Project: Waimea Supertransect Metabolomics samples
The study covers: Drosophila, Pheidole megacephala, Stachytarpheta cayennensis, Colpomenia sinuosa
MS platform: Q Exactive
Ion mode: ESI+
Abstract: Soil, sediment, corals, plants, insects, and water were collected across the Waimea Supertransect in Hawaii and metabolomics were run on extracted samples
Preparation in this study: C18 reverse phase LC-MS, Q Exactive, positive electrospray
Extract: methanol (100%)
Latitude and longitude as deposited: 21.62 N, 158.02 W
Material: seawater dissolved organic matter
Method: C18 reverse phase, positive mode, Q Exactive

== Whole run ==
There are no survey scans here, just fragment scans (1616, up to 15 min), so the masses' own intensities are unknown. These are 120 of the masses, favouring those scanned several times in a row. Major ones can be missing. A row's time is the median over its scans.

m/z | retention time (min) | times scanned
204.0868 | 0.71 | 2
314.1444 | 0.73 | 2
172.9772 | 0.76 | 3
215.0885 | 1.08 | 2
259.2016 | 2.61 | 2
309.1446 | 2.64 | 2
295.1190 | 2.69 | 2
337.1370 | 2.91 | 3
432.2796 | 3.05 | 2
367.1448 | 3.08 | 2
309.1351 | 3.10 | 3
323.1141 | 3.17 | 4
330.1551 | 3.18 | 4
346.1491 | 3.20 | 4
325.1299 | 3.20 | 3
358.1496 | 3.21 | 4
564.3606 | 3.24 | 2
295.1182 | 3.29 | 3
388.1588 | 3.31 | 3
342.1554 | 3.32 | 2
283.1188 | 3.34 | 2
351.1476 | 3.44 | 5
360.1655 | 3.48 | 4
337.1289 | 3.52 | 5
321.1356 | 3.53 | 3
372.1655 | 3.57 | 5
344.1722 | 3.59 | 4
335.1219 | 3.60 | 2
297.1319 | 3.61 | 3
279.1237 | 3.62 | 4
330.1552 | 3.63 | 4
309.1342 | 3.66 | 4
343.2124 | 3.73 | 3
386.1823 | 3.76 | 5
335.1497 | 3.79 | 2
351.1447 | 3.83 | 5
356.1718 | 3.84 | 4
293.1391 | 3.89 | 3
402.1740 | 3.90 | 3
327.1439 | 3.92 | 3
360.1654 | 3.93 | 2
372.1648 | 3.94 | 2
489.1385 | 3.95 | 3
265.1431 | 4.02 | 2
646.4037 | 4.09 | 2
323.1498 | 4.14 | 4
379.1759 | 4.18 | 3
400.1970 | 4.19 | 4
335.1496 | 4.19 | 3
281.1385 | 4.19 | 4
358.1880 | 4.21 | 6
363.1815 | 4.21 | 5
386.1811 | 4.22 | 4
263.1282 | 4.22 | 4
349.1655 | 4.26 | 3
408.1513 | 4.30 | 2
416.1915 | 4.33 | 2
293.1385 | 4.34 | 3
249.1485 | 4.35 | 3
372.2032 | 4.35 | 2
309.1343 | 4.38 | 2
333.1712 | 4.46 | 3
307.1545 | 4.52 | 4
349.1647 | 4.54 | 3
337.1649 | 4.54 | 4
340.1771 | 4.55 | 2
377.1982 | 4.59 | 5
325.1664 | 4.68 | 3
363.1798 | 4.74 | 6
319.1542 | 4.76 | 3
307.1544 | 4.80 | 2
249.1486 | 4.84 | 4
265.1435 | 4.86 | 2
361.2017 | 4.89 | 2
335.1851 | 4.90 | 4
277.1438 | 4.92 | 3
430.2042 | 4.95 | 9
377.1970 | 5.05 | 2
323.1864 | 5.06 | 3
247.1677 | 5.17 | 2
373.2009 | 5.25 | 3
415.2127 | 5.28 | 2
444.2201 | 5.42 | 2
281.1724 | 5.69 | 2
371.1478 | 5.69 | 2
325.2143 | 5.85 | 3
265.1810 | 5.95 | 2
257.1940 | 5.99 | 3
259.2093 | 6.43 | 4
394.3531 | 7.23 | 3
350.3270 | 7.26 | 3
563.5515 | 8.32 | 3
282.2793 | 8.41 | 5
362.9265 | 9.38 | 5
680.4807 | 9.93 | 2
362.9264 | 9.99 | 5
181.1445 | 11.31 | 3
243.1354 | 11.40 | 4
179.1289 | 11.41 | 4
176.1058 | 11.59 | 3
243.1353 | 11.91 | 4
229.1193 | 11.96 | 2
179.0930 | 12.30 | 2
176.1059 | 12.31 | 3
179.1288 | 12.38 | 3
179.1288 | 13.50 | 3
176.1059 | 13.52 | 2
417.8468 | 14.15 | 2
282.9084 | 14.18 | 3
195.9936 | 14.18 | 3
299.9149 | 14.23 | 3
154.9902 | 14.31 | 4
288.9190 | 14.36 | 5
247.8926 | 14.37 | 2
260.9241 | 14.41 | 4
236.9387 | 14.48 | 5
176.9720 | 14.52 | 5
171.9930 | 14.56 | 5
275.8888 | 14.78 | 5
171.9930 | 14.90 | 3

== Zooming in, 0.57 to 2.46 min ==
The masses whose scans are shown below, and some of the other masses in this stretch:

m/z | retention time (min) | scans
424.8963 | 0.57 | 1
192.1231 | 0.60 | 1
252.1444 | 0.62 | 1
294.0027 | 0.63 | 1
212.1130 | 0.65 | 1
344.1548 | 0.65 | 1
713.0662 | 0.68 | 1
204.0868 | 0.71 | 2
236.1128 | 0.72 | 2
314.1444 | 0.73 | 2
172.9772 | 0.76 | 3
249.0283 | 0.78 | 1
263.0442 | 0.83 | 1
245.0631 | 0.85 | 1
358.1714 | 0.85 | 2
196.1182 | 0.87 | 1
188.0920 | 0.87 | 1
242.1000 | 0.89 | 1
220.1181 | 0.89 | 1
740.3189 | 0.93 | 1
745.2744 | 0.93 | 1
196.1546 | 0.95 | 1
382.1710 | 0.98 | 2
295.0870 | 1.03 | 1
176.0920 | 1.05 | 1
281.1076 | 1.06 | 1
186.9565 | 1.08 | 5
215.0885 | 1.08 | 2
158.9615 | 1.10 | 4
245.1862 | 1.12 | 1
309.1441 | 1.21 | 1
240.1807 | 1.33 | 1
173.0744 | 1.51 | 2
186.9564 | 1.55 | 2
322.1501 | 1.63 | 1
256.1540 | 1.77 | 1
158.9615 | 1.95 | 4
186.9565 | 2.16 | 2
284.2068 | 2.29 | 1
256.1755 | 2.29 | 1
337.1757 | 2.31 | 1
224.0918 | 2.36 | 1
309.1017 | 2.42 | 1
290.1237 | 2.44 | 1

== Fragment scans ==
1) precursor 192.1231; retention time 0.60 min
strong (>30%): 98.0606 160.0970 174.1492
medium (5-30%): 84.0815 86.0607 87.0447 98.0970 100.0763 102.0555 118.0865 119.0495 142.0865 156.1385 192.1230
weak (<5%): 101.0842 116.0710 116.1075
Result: C8H18NO4+; most likely C8H17NO4 as [M+H]+. No structure assigned. Estimated probability 0.87.
Annotated peaks: 84.0815: C5H10N+ (C3H8O4 lost) | 86.0607: C4H8NO+ (C4H10O3 lost) | 87.0447: C4H7O2+ (C4H11NO2 lost) | 98.0606: C5H8NO+ | 98.0970: C6H12N+ (C2H6O4 lost) | 100.0763: C5H10NO+ (C3H8O3 lost) | 102.0555: C4H8NO2+ (C4H10O2 lost) | 116.1075: C6H14NO+ (C2H4O3 lost) | 118.0865: C5H12NO2+ (C3H6O2 lost) | 142.0865: C7H12NO2+ | 160.0970: C7H14NO3+ (CH4O lost) | 192.1230: precursor

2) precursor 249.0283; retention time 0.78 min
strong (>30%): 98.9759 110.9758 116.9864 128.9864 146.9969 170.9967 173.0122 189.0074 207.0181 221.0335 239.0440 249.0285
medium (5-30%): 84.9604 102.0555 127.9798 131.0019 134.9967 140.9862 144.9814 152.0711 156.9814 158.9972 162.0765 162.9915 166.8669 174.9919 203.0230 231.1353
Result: Probably not a sample metabolite as such: calcium adduct ion, CaC7H13O7+. Estimated probability 0.84.

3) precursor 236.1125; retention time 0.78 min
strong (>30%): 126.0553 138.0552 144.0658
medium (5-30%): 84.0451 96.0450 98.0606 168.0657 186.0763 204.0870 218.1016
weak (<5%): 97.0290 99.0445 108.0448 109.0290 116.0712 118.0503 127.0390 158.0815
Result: [M+H]+ of C9H17NO6; probably Methyl 2-acetamido-2-deoxy-glucopyranoside, COC1OC(CO)C(O)C(O)C1NC(C)=O or a near isomer. Estimated probability 0.78.
Annotated peaks: 84.0451: C4H6NO+ (C5H12O5 lost) | 96.0450: C5H6NO+ | 97.0290: C5H5O2+ | 98.0606: C5H8NO+ (C4H10O5 lost) | 118.0503: C4H8NO3+ (C5H10O3 lost) | 126.0553: C6H8NO2+ | 138.0552: C7H8NO2+ | 144.0658: C6H10NO3+ (C3H8O3 lost) | 158.0815: C7H12NO3+ (C2H6O3 lost) | 168.0657: C8H10NO3+ | 186.0763: C8H12NO4+ | 204.0870: C8H14NO5+ (CH4O lost)

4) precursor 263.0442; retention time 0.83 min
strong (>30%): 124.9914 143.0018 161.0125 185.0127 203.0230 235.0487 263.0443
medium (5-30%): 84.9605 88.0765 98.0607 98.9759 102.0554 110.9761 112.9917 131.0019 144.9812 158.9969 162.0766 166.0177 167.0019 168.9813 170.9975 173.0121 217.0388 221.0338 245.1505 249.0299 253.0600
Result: Probably not a sample metabolite as such: calcium adduct ion, CaC8H15O7+. Estimated probability 0.76.

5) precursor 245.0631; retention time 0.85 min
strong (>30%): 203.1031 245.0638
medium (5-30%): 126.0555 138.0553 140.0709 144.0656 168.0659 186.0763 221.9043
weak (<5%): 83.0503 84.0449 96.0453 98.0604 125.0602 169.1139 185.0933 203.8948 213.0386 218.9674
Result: Best ion formula, uncertain: C8H14NaO7+. Another ion of the same compound would help confirm this.

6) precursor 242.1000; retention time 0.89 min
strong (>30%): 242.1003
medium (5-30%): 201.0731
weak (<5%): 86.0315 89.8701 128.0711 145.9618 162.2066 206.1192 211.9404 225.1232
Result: Best ion formula, uncertain: C9H17NNaO5+. This scan alone may not settle the call.

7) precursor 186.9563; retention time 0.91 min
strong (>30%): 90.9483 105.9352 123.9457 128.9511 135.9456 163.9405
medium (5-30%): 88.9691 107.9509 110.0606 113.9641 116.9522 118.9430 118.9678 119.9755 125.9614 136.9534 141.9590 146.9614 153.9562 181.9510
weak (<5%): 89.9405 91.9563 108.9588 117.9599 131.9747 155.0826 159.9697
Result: Likely inorganic or metal-containing ion. Estimated probability 0.80.

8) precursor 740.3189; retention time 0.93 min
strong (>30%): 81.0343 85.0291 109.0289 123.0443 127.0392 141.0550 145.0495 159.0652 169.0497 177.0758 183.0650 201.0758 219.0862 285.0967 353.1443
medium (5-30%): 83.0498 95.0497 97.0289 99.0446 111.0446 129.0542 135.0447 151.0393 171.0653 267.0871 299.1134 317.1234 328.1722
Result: C28H54NO21+; most likely C28H50O21 as [M+NH4]+. No structure assigned. Another ion of the same compound would help confirm this. Estimated probability 0.79.
Annotated peaks: 81.0343: C5H5O+ | 83.0498: C5H7O+ | 85.0291: C4H5O2+ | 95.0497: C6H7O+ | 97.0289: C5H5O2+ | 99.0446: C5H7O2+ | 109.0289: C6H5O2+ | 111.0446: C6H7O2+ | 123.0443: C7H7O2+ | 127.0392: C6H7O3+ | 129.0542: C6H9O3+ | 135.0447: C8H7O2+ | 141.0550: C7H9O3+ | 145.0495: C6H9O4+ | 151.0393: C8H7O3+ | 159.0652: C7H11O4+ | 169.0497: C8H9O4+ | 171.0653: C8H11O4+ | 177.0758: C7H13O5+ | 183.0650: C9H11O4+ | 201.0758: C9H13O5+ | 219.0862: C9H15O6+ | 267.0871: C13H15O6+ | 299.1134: C14H19O7+ | 317.1234: C14H21O8+ | 328.1722: C23H22NO+ | 353.1443: C14H25O10+

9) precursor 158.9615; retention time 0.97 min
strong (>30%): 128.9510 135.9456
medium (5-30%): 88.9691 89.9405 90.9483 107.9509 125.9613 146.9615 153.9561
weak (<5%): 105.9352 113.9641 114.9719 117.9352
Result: Likely salt cluster ion. Estimated probability 0.80.

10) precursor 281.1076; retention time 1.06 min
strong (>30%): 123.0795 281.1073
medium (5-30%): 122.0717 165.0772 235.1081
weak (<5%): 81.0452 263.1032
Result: [M+H]+ of C12H16N4O2S; best candidate, uncertain: Cc1ncc(Cn2c(C)c(CCO)sc2=O)c(N)n1. Estimated probability 0.65.
Ranked candidates for C12H16N4O2S [M+H]+: Cc1ncc(Cn2c(C)c(CCO)sc2=O)c(N)n1 (65%) | not listed (35%)
Annotated peaks: 81.0452: C4H5N2+ | 122.0717: C6H8N3+ (C6H9NO2S lost) | 123.0795: C6H9N3+• | 165.0772: C7H9N4O+ (C5H8OS lost) | 281.1073: precursor

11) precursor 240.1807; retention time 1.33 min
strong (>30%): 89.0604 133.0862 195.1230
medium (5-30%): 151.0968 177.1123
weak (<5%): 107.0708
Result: Likely 3,6,9,12-Tetraoxatetradecan-1-ol, CCOCCOCCOCCOCCO (C10H22O5, [M+NH4]+). Estimated probability 0.73.
Ranked candidates for C10H22O5 [M+NH4]+: 3,6,9,12-Tetraoxatetradecan-1-ol, CCOCCOCCOCCOCCO (73%) | not listed (27%)
Annotated peaks: 89.0604: C4H9O2+ | 107.0708: C4H11O3+ (piece *OCCOCCO) | 151.0968: C6H15O4+ (piece *OCCOCCOCCO) | 177.1123: C8H17O4+ | 195.1230: C8H19O5+ (C2H7N lost)

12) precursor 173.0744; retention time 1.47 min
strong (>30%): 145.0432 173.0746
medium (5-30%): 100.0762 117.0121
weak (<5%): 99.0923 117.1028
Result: C7H13N2OS+; most likely C7H12N2OS as [M+H]+. No structure assigned. Estimated probability 0.89.
Ranked candidates for C7H12N2OS [M+H]+: 3-ethyl-2-ethylimino-1,3-thiazolidin-4-one, CCN=C1SCC(=O)N1CC (13%) | 1,3-diethyl-2-sulfanylideneimidazolidin-4-one, CCN1CC(=O)N(CC)C1=S (9%) | not listed (78%)
Annotated peaks: 99.0923: C5H11N2+ (C2H2OS lost) | 100.0762: C5H10NO+ (C2H3NS lost) | 117.0121: C3H5N2OS+ (C4H8 lost) | 145.0432: C5H9N2OS+ (C2H4 lost) | 173.0746: precursor

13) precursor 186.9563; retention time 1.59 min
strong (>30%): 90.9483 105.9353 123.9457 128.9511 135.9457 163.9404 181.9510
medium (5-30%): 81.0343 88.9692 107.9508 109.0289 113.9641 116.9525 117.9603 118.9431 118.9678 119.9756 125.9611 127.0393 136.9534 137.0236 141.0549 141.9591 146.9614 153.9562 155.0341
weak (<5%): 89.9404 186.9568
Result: Likely inorganic or metal-containing ion. Estimated probability 0.80.

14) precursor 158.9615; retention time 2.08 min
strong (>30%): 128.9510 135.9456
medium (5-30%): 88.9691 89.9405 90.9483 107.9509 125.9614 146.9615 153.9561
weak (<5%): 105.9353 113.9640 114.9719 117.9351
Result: Likely salt cluster ion. Estimated probability 0.80.

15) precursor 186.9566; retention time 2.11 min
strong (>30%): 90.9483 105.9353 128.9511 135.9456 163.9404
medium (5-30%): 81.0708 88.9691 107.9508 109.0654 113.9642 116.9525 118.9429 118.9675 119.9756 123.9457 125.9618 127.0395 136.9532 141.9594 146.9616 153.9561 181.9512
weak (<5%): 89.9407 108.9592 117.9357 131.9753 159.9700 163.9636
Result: Likely inorganic or metal-containing ion. Estimated probability 0.80.

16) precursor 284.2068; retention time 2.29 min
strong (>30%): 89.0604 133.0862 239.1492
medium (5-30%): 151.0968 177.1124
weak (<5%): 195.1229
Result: [M+NH4]+ of C12H26O6; best candidate, uncertain: 3,6,9,12,15-Pentaoxaheptadecan-1-ol, CCOCCOCCOCCOCCOCCO. Estimated probability 0.55.
Ranked candidates for C12H26O6 [M+NH4]+: 3,6,9,12,15-Pentaoxaheptadecan-1-ol, CCOCCOCCOCCOCCOCCO (55%) | not listed (45%)
Annotated peaks: 89.0604: C4H9O2+ | 133.0862: C6H13O3+ | 151.0968: C6H15O4+ (C6H15NO2 lost) | 195.1229: C8H19O5+ (C4H11NO lost) | 239.1492: C10H23O6+ (C2H7N lost)

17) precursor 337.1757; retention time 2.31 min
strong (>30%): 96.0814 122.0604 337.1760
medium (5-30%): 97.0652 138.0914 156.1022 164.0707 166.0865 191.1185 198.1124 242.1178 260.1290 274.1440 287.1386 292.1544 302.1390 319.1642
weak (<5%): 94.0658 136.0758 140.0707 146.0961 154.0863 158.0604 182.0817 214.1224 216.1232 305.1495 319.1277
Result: Best ion formula, uncertain: C17H25N2O5+. Estimated probability 0.79.
Annotated peaks: 94.0658: C6H8N+ | 96.0814: C6H10N+ | 97.0652: C6H9O+ | 122.0604: C7H8NO+ | 136.0758: C8H10NO+ | 138.0914: C8H12NO+ (C9H13NO4 lost) | 140.0707: C7H10NO2+ (C10H15NO3 lost) | 146.0961: C10H12N+ (C7H13NO5 lost) | 154.0863: C8H12NO2+ (C9H13NO3 lost) | 156.1022: C8H14NO2+ (C9H11NO3 lost) | 158.0604: C10H8NO+ (C7H17NO4 lost) | 164.0707: C9H10NO2+ (C8H15NO3 lost) | 166.0865: C9H12NO2+ (C8H13NO3 lost) | 182.0817: C9H12NO3+ (C8H13NO2 lost) | 191.1185: C11H15N2O+ (C6H10O4 lost) | 198.1124: C10H16NO3+ (C7H9NO2 lost) | 216.1232: C10H18NO4+ (C7H7NO lost) | 242.1178: C15H16NO2+ | 260.1290: C15H18NO3+ (C2H7NO2 lost) | 274.1440: C16H20NO3+ (CH5NO2 lost) | 292.1544: C16H22NO4+ (CH3NO lost) | 302.1390: C17H20NO4+ (H2O + NH3 lost) | 305.1495: C16H21N2O4+ (CH4O lost) | 337.1760: precursor

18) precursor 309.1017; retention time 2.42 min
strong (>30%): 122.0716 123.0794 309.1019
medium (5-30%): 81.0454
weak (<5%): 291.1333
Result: Best ion formula, uncertain: C13H17N4O3S+. Estimated probability 0.66.
Ranked candidates: cycotiamine, CC(=C1CCOC(=O)S1)N(C=O)Cc1cnc(C)nc1N as [M+H]+ (30%) | Cc1ncc(C[n+]2csc(CCOC(=O)O)c2C)c(N)n1 as [M]+ (in silico) (6%) | not listed (64%)
Annotated peaks: 81.0454: C4H5N2+ | 122.0716: C6H8N3+ (C7H9NO3S lost) | 123.0794: C6H9N3+• | 309.1019: precursor

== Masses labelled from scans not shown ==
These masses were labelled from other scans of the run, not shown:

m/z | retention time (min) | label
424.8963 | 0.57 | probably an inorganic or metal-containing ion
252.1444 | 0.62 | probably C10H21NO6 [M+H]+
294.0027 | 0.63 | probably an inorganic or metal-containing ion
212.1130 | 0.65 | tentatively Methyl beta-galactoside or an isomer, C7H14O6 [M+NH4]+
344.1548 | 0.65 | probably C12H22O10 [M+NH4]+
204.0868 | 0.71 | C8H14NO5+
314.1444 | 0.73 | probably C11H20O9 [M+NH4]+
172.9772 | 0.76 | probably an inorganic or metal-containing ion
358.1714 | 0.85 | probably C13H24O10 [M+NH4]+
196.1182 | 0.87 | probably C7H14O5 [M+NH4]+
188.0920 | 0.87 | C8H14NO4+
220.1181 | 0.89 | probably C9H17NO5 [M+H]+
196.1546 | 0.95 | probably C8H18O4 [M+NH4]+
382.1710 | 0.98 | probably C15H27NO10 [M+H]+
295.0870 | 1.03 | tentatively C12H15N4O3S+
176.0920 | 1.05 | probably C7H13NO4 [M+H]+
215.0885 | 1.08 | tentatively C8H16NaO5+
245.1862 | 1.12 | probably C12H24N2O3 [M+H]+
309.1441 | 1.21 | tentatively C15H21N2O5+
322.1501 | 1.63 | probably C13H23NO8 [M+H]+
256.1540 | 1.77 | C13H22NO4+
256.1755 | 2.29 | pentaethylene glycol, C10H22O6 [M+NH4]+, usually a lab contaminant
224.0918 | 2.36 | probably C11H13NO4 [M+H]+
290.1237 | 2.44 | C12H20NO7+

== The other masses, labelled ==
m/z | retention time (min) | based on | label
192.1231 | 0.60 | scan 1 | probably C8H17NO4 [M+H]+
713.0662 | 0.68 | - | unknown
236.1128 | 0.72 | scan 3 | likely Methyl 2-acetamido-2-deoxy-glucopyranoside or an isomer, C9H17NO6 [M+H]+
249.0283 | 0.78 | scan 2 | probably a calcium adduct ion
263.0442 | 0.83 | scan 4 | probably a calcium adduct ion
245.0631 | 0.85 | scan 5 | tentatively C8H14NaO7+
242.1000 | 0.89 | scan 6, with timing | probably [M+Na]+ of the molecule that gives 220.1181 (C9H17NO5)
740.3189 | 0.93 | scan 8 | probably C28H50O21 [M+NH4]+
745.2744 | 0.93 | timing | probably [M+Na]+ of the molecule that gives 740.3189 (C28H50O21)
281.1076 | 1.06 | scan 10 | tentatively Cc1ncc(Cn2c(C)c(CCO)sc2=O)c(N)n1, C12H16N4O2S [M+H]+
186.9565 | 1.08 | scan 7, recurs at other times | probably an inorganic or metal-containing ion (perhaps background, or a peak's tail)
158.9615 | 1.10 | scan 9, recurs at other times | probably a salt cluster ion (perhaps background, or a peak's tail)
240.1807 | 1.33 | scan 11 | likely 3,6,9,12-Tetraoxatetradecan-1-ol, C10H22O5 [M+NH4]+, usually a lab contaminant
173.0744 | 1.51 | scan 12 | probably C7H12N2OS [M+H]+
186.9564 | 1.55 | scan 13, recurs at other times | probably an inorganic or metal-containing ion (perhaps background, or a peak's tail)
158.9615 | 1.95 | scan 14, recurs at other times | probably a salt cluster ion (perhaps background, or a peak's tail)
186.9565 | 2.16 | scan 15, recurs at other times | probably an inorganic or metal-containing ion (perhaps background, or a peak's tail)
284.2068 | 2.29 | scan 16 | tentatively 3,6,9,12,15-Pentaoxaheptadecan-1-ol, C12H26O6 [M+NH4]+, usually a lab contaminant
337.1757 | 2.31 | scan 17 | tentatively C17H25N2O5+
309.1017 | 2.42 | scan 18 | tentatively C13H17N4O3S+

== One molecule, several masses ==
- At 0.89 min, 2 masses probably come from one molecule, C9H17NO5: 220.1181 [M+H]+ and 242.1000 [M+Na]+.
- At 0.93 min, 2 masses probably come from one molecule, C28H50O21: 740.3189 [M+NH4]+ and 745.2744 [M+Na]+.